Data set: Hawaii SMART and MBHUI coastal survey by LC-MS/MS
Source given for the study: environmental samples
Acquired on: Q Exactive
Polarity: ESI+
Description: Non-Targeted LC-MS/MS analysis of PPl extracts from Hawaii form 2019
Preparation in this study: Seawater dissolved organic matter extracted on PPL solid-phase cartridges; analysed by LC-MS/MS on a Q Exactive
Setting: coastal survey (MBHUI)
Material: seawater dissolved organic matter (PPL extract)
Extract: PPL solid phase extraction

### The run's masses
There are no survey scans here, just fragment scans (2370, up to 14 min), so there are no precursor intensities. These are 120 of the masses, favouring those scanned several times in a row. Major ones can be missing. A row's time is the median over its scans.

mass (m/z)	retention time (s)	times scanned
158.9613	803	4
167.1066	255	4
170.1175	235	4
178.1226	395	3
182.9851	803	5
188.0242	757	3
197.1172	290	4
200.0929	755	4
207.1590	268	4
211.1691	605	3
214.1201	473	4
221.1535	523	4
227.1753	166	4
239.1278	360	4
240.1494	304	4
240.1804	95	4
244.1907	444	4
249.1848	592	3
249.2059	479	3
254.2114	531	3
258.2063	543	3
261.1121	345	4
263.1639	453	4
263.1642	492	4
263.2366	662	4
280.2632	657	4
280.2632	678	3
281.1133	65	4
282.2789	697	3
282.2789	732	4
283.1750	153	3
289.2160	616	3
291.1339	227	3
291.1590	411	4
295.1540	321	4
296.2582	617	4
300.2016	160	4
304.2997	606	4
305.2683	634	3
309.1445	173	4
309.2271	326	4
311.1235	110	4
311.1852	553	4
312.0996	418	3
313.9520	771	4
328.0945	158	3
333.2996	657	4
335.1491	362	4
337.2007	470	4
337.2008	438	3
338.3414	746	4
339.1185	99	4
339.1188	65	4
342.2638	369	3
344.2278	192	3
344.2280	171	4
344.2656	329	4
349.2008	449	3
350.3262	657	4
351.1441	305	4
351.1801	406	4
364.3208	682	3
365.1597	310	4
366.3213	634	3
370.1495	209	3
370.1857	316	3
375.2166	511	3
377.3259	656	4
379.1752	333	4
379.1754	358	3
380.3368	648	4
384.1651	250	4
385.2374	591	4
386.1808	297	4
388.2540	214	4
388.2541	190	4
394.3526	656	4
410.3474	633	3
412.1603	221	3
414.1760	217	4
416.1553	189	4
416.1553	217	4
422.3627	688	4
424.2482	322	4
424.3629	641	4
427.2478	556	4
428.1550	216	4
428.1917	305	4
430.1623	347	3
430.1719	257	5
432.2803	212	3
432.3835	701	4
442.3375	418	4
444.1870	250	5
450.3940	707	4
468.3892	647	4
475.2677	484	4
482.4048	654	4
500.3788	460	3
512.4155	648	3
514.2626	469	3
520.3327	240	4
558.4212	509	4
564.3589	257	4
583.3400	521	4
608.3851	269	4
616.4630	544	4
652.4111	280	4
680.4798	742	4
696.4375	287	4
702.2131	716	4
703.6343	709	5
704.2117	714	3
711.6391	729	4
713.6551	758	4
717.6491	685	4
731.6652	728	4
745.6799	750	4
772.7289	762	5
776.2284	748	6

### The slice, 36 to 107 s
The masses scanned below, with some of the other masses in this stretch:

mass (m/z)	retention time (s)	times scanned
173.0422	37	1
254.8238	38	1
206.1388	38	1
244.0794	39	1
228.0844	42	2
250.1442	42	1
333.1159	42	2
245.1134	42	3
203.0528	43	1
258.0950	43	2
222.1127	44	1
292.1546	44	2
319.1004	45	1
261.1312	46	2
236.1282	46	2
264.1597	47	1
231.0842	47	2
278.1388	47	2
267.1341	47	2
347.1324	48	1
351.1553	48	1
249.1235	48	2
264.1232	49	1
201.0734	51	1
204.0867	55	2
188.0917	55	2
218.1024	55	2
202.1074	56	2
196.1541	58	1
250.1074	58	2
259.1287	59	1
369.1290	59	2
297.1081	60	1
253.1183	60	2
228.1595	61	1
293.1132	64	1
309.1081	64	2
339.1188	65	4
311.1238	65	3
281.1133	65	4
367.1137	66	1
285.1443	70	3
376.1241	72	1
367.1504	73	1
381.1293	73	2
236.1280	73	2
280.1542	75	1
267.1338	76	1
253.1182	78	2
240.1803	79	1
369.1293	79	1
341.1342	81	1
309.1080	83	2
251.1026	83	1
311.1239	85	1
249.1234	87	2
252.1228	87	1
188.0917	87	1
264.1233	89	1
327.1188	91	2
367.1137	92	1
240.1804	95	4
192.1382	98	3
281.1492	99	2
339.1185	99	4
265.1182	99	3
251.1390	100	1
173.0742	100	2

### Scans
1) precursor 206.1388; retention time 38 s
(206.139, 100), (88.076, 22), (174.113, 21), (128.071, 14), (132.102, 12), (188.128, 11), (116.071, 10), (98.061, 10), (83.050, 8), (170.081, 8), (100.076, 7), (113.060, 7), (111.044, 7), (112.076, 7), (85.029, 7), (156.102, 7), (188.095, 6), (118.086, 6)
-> Composition C9H20NO4+; not identified further.
Assigned peaks:
  206.139: C9H20NO4+ (precursor)
  188.128: C9H18NO3+ loss of H2O
  174.113: C8H16NO3+ loss of CH4O
  156.102: C8H14NO2+
  132.102: C6H14NO2+ loss of C3H6O2
  128.071: C6H10NO2+
  118.086: C5H12NO2+ loss of C4H8O2
  116.071: C5H10NO2+ loss of C4H10O2
  113.060: C6H9O2+
  112.076: C6H10NO+
  111.044: C6H7O2+
  100.076: C5H10NO+ loss of C4H10O3
  98.061: C5H8NO+
  88.076: C4H10NO+ loss of C5H10O3
  85.029: C4H5O2+
  83.050: C5H7O+

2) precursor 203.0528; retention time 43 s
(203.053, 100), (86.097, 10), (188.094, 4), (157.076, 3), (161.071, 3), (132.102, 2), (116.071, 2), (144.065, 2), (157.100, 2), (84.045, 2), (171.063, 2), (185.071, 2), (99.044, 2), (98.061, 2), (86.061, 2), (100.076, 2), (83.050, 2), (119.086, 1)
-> Small ions: 98.061 C5H8NO+, 84.045 C4H6NO+. No formula scored well. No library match.

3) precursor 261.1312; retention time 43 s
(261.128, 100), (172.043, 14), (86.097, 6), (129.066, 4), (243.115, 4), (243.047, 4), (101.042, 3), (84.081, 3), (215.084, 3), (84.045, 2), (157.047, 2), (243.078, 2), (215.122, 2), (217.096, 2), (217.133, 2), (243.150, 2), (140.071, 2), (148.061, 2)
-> Small ions: 140.071 C7H10NO2+, 129.066 C5H9N2O2+, 86.097 C5H12N+, 84.081 C5H10N+. No formula scored well. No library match.

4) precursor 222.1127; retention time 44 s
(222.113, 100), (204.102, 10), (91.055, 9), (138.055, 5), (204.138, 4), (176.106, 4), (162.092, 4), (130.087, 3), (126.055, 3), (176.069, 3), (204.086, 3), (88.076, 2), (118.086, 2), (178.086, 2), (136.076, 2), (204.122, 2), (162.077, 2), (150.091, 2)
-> C12H16NO3+; most likely C12H15NO3 as [M+H]+. No structure assigned.
Assigned peaks:
  222.113: C12H16NO3+ (precursor)
  204.102: C12H14NO2+ loss of H2O
  178.086: C10H12NO2+ loss of C2H4O
  162.092: C10H12NO+ loss of C2H4O2
  150.091: C9H12NO+ loss of C3H4O2
  138.055: C7H8NO2+ loss of C5H8O
  136.076: C8H10NO+ loss of C4H6O2
  130.087: C6H12NO2+ loss of C6H4O
  126.055: C6H8NO2+ loss of C6H8O
  118.086: C5H12NO2+ loss of C7H4O
  91.055: C7H7+ loss of C5H9NO3
  88.076: C4H10NO+ loss of C8H6O2

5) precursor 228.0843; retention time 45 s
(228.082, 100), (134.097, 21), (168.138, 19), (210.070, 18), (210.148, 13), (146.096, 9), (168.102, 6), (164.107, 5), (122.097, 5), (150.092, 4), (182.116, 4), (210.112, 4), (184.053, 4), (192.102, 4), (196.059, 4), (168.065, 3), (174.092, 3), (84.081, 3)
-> Losses from the precursor: CH4O to 196.059. Small ions: 84.081 C5H10N+. No formula scored well. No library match.

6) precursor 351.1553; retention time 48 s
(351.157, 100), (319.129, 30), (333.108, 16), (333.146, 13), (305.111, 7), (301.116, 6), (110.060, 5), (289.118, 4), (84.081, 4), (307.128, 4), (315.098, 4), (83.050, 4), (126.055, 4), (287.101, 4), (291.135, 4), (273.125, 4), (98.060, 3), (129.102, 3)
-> Best ion formula, uncertain: C17H23N2O6+.
Assigned peaks:
  351.157: C17H23N2O6+ (precursor)
  333.146: C17H21N2O5+ loss of H2O
  319.129: C16H19N2O5+ loss of CH4O
  291.135: C15H19N2O4+ loss of C2H4O2
  289.118: C15H17N2O4+ loss of C2H6O2
  273.125: C15H17N2O3+ loss of C2H6O3
  129.102: C6H13N2O+
  126.055: C6H8NO2+
  110.060: C6H8NO+
  98.060: C5H8NO+
  84.081: C5H10N+
  83.050: C5H7O+

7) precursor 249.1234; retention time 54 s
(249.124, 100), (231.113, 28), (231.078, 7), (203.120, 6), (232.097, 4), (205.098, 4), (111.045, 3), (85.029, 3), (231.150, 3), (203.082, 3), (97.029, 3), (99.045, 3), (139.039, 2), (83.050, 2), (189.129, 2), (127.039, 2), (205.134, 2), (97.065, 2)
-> Best ion formula, uncertain: C13H17N2O3+.
Assigned peaks:
  249.124: C13H17N2O3+ (precursor)
  232.097: C13H14NO3+ loss of NH3
  231.113: C13H15N2O2+ loss of H2O
  205.134: C12H17N2O+ loss of CO2
  205.098: C11H13N2O2+ loss of C2H4O
  203.082: C11H11N2O2+ loss of C2H6O
  139.039: C7H7O3+ loss of C6H10N2
  127.039: C6H7O3+ loss of C7H10N2
  111.045: C6H7O2+ loss of C7H10N2O
  99.045: C5H7O2+ loss of C8H10N2O
  97.065: C6H9O+ loss of C7H8N2O2
  97.029: C5H5O2+ loss of C8H12N2O
  85.029: C4H5O2+ loss of C9H12N2O
  83.050: C5H7O+ loss of C8H10N2O2

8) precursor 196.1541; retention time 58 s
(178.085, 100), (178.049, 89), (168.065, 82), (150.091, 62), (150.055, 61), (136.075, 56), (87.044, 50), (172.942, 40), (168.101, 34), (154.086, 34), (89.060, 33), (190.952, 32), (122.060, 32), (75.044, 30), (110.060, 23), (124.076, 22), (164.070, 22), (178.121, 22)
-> Best ion formula, uncertain: C8H22NO4+. This spectrum alone may not be enough to confirm it.

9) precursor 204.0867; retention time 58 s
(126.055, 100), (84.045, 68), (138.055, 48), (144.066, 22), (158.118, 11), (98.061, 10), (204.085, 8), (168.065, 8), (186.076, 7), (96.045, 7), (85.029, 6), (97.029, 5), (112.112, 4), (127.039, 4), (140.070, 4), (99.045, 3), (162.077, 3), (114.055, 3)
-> Composition C8H14NO5+; not identified further. Likely class: Organooxygen compounds.
Assigned peaks:
  204.085: C8H14NO5+ (precursor)
  186.076: C8H12NO4+ loss of H2O
  168.065: C8H10NO3+ loss of 2 H2O
  144.066: C6H10NO3+ loss of C2H4O2
  138.055: C7H8NO2+
  126.055: C6H8NO2+ loss of C2H6O3
  98.061: C5H8NO+ loss of C3H6O4
  97.029: C5H5O2+ loss of C3H9NO3
  96.045: C5H6NO+ loss of C3H8O4
  85.029: C4H5O2+ loss of C4H9NO3
  84.045: C4H6NO+ loss of C4H8O4

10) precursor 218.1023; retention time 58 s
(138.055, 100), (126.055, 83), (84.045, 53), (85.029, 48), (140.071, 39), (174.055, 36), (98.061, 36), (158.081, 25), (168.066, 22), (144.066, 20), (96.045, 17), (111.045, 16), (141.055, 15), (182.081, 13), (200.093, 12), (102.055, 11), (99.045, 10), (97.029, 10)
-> Composition C9H16NO5+; not identified further.
Assigned peaks:
  182.081: C9H12NO3+ loss of 2 H2O
  168.066: C8H10NO3+
  158.081: C7H12NO3+ loss of C2H4O2
  144.066: C6H10NO3+ loss of C3H6O2
  141.055: C7H9O3+ loss of C2H7NO2
  140.071: C7H10NO2+ loss of C2H6O3
  138.055: C7H8NO2+
  126.055: C6H8NO2+ loss of C3H8O3
  111.045: C6H7O2+ loss of C3H9NO3
  102.055: C4H8NO2+ loss of C5H8O3
  99.045: C5H7O2+ loss of C4H9NO3
  98.061: C5H8NO+ loss of C4H8O4
  97.029: C5H5O2+ loss of C4H11NO3
  96.045: C5H6NO+ loss of C4H10O4
  85.029: C4H5O2+ loss of C5H11NO3
  84.045: C4H6NO+ loss of C5H10O4

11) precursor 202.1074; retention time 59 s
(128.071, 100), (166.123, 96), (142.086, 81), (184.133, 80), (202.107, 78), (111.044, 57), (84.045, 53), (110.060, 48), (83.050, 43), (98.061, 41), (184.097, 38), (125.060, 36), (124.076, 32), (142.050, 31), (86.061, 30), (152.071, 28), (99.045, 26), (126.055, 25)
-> Composition C9H16NO4+; not identified further.
Assigned peaks:
  202.107: C9H16NO4+ (precursor)
  184.097: C9H14NO3+ loss of H2O
  152.071: C8H10NO2+
  142.086: C7H12NO2+ loss of C2H4O2
  142.050: C6H8NO3+ loss of C3H8O
  128.071: C6H10NO2+ loss of C3H6O2
  126.055: C6H8NO2+ loss of C3H8O2
  125.060: C7H9O2+ loss of C2H7NO2
  124.076: C7H10NO+ loss of C2H6O3
  111.044: C6H7O2+ loss of C3H9NO2
  110.060: C6H8NO+ loss of C3H8O3
  99.045: C5H7O2+ loss of C4H9NO2
  98.061: C5H8NO+ loss of C4H8O3
  86.061: C4H8NO+ loss of C5H8O3
  84.045: C4H6NO+ loss of C5H10O3
  83.050: C5H7O+ loss of C4H9NO3

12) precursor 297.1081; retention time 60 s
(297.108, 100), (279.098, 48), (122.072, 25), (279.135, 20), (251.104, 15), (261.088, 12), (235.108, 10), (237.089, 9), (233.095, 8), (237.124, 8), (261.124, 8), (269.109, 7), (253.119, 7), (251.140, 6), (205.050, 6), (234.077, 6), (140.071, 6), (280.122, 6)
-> Composition C13H17N2O6+; not identified further.
Assigned peaks:
  297.108: C13H17N2O6+ (precursor)
  279.098: C13H15N2O5+ loss of H2O
  261.088: C13H13N2O4+ loss of 2 H2O
  253.119: C12H17N2O4+ loss of CO2
  251.104: C12H15N2O4+ loss of CH2O2
  235.108: C12H15N2O3+ loss of CH2O3
  234.077: C12H12NO4+ loss of CH5NO2
  205.050: C11H9O4+ loss of C2H8N2O2
  140.071: C7H10NO2+ loss of C6H7NO4
Structure candidates for C13H16N2O6 [M+H]+, most likely first:
  Cc1ncc(CO)c(C=NC(CCC(=O)O)C(=O)O)c1O: 0.14
  other: 0.86

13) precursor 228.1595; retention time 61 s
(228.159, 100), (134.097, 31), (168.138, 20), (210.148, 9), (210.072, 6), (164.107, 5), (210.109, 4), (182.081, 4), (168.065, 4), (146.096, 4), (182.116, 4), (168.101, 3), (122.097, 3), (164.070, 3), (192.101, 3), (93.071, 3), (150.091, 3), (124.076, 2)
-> Composition C12H22NO3+; not identified further.
Assigned peaks:
  228.159: C12H22NO3+ (precursor)
  210.148: C12H20NO2+ loss of H2O
  168.138: C10H18NO+ loss of C2H4O2
  164.107: C10H14NO+
  150.091: C9H12NO+
  146.096: C10H12N+
  134.097: C9H12N+
  124.076: C7H10NO+ loss of C5H12O2
  122.097: C8H12N+ loss of C4H10O3
  93.071: C7H9+ loss of C5H13NO3

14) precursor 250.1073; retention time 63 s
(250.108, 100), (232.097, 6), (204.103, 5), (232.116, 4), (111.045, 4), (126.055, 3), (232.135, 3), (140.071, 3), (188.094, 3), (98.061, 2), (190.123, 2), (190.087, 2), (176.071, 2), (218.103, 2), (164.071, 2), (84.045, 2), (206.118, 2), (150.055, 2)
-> Composition C13H16NO4+; not identified further.
Assigned peaks:
  250.108: C13H16NO4+ (precursor)
  232.097: C13H14NO3+ loss of H2O
  206.118: C12H16NO2+ loss of CO2
  204.103: C12H14NO2+ loss of CH2O2
  190.087: C11H12NO2+ loss of C2H4O2
  176.071: C10H10NO2+ loss of C3H6O2
  164.071: C9H10NO2+ loss of C4H6O2
  150.055: C8H8NO2+ loss of C5H8O2
  140.071: C7H10NO2+ loss of C6H6O2
  126.055: C6H8NO2+ loss of C7H8O2
  111.045: C6H7O2+ loss of C7H9NO2
  98.061: C5H8NO+ loss of C8H8O3
  84.045: C4H6NO+ loss of C9H10O3

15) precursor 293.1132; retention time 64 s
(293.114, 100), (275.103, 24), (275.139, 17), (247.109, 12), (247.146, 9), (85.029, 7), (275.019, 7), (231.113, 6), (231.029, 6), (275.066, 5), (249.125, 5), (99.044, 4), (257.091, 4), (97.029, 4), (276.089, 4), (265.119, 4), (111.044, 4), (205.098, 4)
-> Composition C14H17N2O5+; not identified further.
Assigned peaks:
  293.114: C14H17N2O5+ (precursor)
  275.103: C14H15N2O4+ loss of H2O
  265.119: C13H17N2O4+ loss of CO
  249.125: C13H17N2O3+ loss of CO2
  247.109: C13H15N2O3+ loss of CH2O2
  231.113: C13H15N2O2+ loss of CH2O3
  205.098: C11H13N2O2+ loss of C3H4O3
  111.044: C6H7O2+ loss of C8H10N2O3
  99.044: C5H7O2+ loss of C9H10N2O3
  97.029: C5H5O2+ loss of C9H12N2O3
  85.029: C4H5O2+

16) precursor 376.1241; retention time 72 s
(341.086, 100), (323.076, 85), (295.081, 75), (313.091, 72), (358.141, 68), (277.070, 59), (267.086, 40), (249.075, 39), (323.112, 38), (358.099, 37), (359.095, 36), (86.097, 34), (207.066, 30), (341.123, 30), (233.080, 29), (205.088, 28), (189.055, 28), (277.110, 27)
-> Composition C15H22NO10+; not identified further.
Assigned peaks:
  341.086: C15H17O9+ loss of H2O + NH3
  323.076: C15H15O8+ loss of 2 H2O + NH3
  295.081: C14H15O7+
  277.070: C14H13O6+
  267.086: C13H15O6+ loss of C2H7NO4
  207.066: C11H11O4+ loss of C4H11NO6
  189.055: C11H9O3+

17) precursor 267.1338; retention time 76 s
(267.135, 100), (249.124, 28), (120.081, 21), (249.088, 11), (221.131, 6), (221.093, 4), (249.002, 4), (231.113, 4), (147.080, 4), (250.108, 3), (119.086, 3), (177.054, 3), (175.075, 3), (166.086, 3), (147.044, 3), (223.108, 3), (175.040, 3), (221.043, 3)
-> C13H19N2O4+; most likely C13H18N2O4 as [M+H]+. No structure assigned.
Assigned peaks:
  267.135: C13H19N2O4+ (precursor)
  250.108: C13H16NO4+ loss of NH3
  249.124: C13H17N2O3+ loss of H2O
  231.113: C13H15N2O2+ loss of 2 H2O
  223.108: C11H15N2O3+ loss of C2H4O
  221.093: C11H13N2O3+ loss of C2H6O
  177.054: C10H9O3+ loss of C3H10N2O
  175.075: C11H11O2+ loss of C2H8N2O2
  175.040: C10H7O3+
  166.086: C9H12NO2+ loss of C4H7NO2
  147.080: C10H11O+ loss of C3H8N2O3
  147.044: C9H7O2+ loss of C4H12N2O2
  120.081: C8H10N+ loss of C5H9NO4
  119.086: C9H11+ loss of C4H8N2O4

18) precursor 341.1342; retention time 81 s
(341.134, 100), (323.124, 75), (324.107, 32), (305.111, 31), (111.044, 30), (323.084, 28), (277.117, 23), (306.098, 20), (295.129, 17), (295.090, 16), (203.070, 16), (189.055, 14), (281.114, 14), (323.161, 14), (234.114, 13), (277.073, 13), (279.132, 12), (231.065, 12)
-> Composition C15H21N2O7+; not identified further.
Assigned peaks:
  341.134: C15H21N2O7+ (precursor)
  323.124: C15H19N2O6+ loss of H2O
  306.098: C15H16NO6+ loss of H2O + NH3
  295.129: C14H19N2O5+ loss of CH2O2
  281.114: C13H17N2O5+ loss of C2H4O2
  234.114: C13H16NO3+ loss of C2H5NO4
  231.065: C13H11O4+
  203.070: C12H11O3+ loss of C3H10N2O4
  189.055: C11H9O3+ loss of C4H12N2O4
  111.044: C6H7O2+

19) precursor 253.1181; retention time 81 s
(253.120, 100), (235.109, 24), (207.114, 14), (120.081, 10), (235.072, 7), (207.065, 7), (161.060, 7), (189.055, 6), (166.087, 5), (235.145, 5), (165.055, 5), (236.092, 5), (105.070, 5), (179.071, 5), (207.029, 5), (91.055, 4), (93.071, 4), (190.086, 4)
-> Composition C12H17N2O4+; not identified further.
Assigned peaks:
  253.120: C12H17N2O4+ (precursor)
  236.092: C12H14NO4+ loss of NH3
  235.109: C12H15N2O3+ loss of H2O
  207.114: C11H15N2O2+ loss of CH2O2
  207.065: C11H11O4+ loss of CH6N2
  190.086: C11H12NO2+ loss of CH5NO2
  189.055: C11H9O3+
  179.071: C10H11O3+ loss of C2H6N2O
  166.087: C9H12NO2+ loss of C3H5NO2
  165.055: C9H9O3+ loss of C3H8N2O
  161.060: C10H9O2+ loss of C2H8N2O2
  120.081: C8H10N+ loss of C4H7NO4
  105.070: C8H9+ loss of C4H8N2O4
  93.071: C7H9+ loss of C5H8N2O4
  91.055: C7H7+ loss of C5H10N2O4
Structure candidates for C12H16N2O4 [M+H]+, most likely first:
  3-ethyl-2,5-pyrazinedipropanoic acid, CCc1nc(CCC(=O)O)cnc1CCC(=O)O: 0.04
  Ser-phe, NC(CO)C(=O)NC(Cc1ccccc1)C(=O)O: 0.04
  H-Phe-Ser-OH, NC(Cc1ccccc1)C(=O)NC(CO)C(=O)O: 0.04
  other: 0.88

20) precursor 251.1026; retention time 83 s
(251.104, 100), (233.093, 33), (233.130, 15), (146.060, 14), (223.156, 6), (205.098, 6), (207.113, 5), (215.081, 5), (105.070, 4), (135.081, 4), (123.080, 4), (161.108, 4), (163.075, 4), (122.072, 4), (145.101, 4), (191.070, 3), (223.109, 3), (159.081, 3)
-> Composition C12H15N2O4+; not identified further.
Assigned peaks:
  251.104: C12H15N2O4+ (precursor)
  233.093: C12H13N2O3+ loss of H2O
  223.109: C11H15N2O3+ loss of CO
  207.113: C11H15N2O2+ loss of CO2
  205.098: C11H13N2O2+ loss of CH2O2
  191.070: C11H11O3+ loss of CH4N2O
  163.075: C10H11O2+ loss of C2H4N2O2
  161.108: C10H13N2+ loss of C2H2O4
  159.081: C11H11O+ loss of CH4N2O3
  146.060: C9H8NO+ loss of C3H7NO3
  135.081: C9H11O+ loss of C3H4N2O3
  123.080: C8H11O+ loss of C4H4N2O3
  105.070: C8H9+ loss of C4H6N2O4

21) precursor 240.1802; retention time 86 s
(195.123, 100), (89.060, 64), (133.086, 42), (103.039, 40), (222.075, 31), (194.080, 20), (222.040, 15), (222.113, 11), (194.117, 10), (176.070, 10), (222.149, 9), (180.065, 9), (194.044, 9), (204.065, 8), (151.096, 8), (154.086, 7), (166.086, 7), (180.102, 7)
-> [M+NH4]+ of C10H22O5; best candidate, uncertain: 3,6,9,12-Tetraoxatetradecan-1-ol, CCOCCOCCOCCOCCO. Likely class: Organooxygen compounds. This scan alone may not settle the call.
Assigned peaks:
  195.123: C8H19O5+ loss of C2H7N
  151.096: C6H15O4+ loss of C4H11NO
  103.039: C4H7O3+
  89.060: C4H9O2+
Structure candidates for C10H22O5 [M+NH4]+, most likely first:
  3,6,9,12-Tetraoxatetradecan-1-ol, CCOCCOCCOCCOCCO: 0.68
  other: 0.32

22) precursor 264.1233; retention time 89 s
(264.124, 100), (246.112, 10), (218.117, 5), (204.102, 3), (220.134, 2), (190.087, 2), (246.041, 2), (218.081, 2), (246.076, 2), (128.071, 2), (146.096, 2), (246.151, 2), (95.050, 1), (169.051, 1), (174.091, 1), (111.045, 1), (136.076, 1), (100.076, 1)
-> Composition C14H18NO4+; not identified further.
Assigned peaks:
  264.124: C14H18NO4+ (precursor)
  246.112: C14H16NO3+ loss of H2O
  220.134: C13H18NO2+ loss of CO2
  218.117: C13H16NO2+ loss of CH2O2
  218.081: C12H12NO3+ loss of C2H6O
  204.102: C12H14NO2+ loss of C2H4O2
  190.087: C11H12NO2+ loss of C3H6O2
  174.091: C11H12NO+ loss of C3H6O3
  169.051: C8H9O4+ loss of C6H9N
  146.096: C10H12N+ loss of C4H6O4
  136.076: C8H10NO+ loss of C6H8O3
  128.071: C6H10NO2+ loss of C8H8O2
  111.045: C6H7O2+ loss of C8H11NO2
  100.076: C5H10NO+ loss of C9H8O3
  95.050: C6H7O+ loss of C8H11NO3

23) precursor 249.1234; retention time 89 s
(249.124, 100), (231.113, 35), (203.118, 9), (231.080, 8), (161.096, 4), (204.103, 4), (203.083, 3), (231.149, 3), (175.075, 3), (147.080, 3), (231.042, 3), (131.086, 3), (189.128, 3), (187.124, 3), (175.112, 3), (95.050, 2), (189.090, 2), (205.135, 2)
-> Composition C13H17N2O3+; not identified further.
Assigned peaks:
  249.124: C13H17N2O3+ (precursor)
  231.113: C13H15N2O2+ loss of H2O
  205.135: C12H17N2O+ loss of CO2
  204.103: C12H14NO2+ loss of CH3NO
  203.118: C12H15N2O+ loss of CH2O2
  203.083: C11H11N2O2+ loss of C2H6O
  187.124: C12H15N2+ loss of CH2O3
  175.112: C12H15O+ loss of CH2N2O2
  175.075: C11H11O2+ loss of C2H6N2O
  161.096: C11H13O+ loss of C2H4N2O2
  147.080: C10H11O+ loss of C3H6N2O2
  131.086: C10H11+ loss of C3H6N2O3
  95.050: C6H7O+ loss of C7H10N2O2

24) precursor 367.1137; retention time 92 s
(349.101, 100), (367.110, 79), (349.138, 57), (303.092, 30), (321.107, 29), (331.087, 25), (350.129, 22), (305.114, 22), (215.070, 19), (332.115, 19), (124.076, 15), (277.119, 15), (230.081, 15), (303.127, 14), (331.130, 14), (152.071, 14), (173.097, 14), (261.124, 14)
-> Best ion formula, uncertain: C16H19N2O8+.

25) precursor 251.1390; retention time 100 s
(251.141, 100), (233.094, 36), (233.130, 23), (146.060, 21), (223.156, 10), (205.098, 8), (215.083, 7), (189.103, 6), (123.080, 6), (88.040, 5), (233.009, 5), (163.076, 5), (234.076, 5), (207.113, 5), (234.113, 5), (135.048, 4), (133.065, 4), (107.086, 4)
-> Losses from the precursor: NH3 to 234.113, H2O to 233.130, C2H6O to 205.098. Small ions: 123.080 C8H11O+, 107.086 C8H11+. No formula scored well. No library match.

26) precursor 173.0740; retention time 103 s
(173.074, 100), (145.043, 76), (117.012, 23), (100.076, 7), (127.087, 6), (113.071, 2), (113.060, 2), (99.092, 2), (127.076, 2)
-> C7H13N2OS+; most likely C7H12N2OS as [M+H]+. No structure assigned.
Assigned peaks:
  173.074: C7H13N2OS+ (precursor)
  145.043: C5H9N2OS+ loss of C2H4
  127.087: C6H11N2O+ loss of CH2S
  117.012: C3H5N2OS+ loss of C4H8
  100.076: C5H10NO+ loss of C2H3NS

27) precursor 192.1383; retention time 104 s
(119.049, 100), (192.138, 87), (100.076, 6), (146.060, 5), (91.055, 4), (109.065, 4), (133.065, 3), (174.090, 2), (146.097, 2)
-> Composition C12H18NO+; not identified further. Likely class: Benzene and substituted derivatives.
Assigned peaks:
  192.138: C12H18NO+ (precursor)
  119.049: C8H7O+ loss of C4H11N
  109.065: C7H9O+ loss of C5H9N
  100.076: C5H10NO+ loss of C7H8
  91.055: C7H7+ loss of C5H11NO

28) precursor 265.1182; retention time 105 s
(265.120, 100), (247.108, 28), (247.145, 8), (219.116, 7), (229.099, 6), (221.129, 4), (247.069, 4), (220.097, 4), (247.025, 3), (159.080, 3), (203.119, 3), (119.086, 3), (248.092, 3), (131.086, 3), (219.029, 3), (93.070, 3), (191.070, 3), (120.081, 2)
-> Composition C13H17N2O4+; not identified further.
Assigned peaks:
  265.120: C13H17N2O4+ (precursor)
  248.092: C13H14NO4+ loss of NH3
  247.108: C13H15N2O3+ loss of H2O
  221.129: C12H17N2O2+ loss of CO2
  220.097: C12H14NO3+ loss of CH3NO
  203.119: C12H15N2O+ loss of CH2O3
  191.070: C11H11O3+ loss of C2H6N2O
  159.080: C11H11O+ loss of C2H6N2O3
  131.086: C10H11+ loss of C3H6N2O4
  120.081: C8H10N+ loss of C5H7NO4
  119.086: C9H11+ loss of C4H6N2O4
  93.070: C7H9+ loss of C6H8N2O4

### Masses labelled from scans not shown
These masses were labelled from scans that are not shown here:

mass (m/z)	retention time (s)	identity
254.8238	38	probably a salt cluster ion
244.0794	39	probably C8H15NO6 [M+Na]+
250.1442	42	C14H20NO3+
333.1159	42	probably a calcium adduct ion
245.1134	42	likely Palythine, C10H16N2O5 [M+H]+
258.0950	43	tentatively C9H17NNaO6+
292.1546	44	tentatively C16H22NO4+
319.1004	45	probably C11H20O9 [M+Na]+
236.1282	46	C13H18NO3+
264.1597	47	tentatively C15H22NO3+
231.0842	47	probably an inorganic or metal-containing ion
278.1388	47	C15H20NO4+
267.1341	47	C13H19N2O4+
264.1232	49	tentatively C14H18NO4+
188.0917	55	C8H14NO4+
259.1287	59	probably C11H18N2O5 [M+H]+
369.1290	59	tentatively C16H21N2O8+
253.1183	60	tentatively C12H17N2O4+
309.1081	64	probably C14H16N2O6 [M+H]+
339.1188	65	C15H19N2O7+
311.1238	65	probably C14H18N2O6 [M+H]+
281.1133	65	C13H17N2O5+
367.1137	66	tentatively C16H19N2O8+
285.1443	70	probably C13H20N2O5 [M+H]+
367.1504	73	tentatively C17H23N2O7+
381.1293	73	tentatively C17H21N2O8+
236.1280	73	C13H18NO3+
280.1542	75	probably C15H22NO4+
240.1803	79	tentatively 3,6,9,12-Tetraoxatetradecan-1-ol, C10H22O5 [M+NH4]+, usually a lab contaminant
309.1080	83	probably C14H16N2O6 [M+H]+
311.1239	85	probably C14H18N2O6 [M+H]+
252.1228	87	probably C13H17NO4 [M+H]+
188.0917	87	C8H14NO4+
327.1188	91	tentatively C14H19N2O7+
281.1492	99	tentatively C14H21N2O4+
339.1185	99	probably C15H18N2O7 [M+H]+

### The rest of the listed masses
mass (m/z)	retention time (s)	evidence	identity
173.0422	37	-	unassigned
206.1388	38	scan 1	C9H20NO4+
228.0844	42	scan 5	unassigned
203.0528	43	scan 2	unassigned
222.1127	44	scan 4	probably C12H15NO3 [M+H]+
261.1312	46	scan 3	unassigned
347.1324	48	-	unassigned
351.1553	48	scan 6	tentatively C17H23N2O6+
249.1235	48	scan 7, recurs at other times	tentatively C13H17N2O3+ (perhaps background, or a peak's tail)
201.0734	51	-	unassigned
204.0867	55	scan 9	C8H14NO5+
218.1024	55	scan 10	C9H16NO5+
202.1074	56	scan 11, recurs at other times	C9H16NO4+ (perhaps background, or a peak's tail)
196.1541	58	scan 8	tentatively C8H22NO4+
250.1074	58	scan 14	C13H16NO4+
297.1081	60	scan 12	C13H17N2O6+
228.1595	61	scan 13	C12H22NO3+
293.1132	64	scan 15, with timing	probably [M+H-H2O]+ of the molecule that gives 311.1238 (C14H18N2O6)
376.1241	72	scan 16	C15H22NO10+
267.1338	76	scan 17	probably C13H18N2O4 [M+H]+
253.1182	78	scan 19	C12H17N2O4+
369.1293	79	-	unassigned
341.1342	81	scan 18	C15H21N2O7+
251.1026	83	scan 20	C12H15N2O4+
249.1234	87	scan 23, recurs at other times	C13H17N2O3+ (perhaps background, or a peak's tail)
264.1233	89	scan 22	C14H18NO4+
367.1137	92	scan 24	tentatively C16H19N2O8+
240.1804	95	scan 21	tentatively 3,6,9,12-Tetraoxatetradecan-1-ol, C10H22O5 [M+NH4]+, usually a lab contaminant
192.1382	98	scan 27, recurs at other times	C12H18NO+ (perhaps background, or a peak's tail)
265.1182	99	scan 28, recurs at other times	C13H17N2O4+ (perhaps background, or a peak's tail)
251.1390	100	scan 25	unassigned
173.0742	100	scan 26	probably C7H12N2OS [M+H]+

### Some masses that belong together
- At 65 s, 2 masses probably come from one molecule, C14H18N2O6: 311.1238 [M+H]+ and 293.1132 [M+H-H2O]+.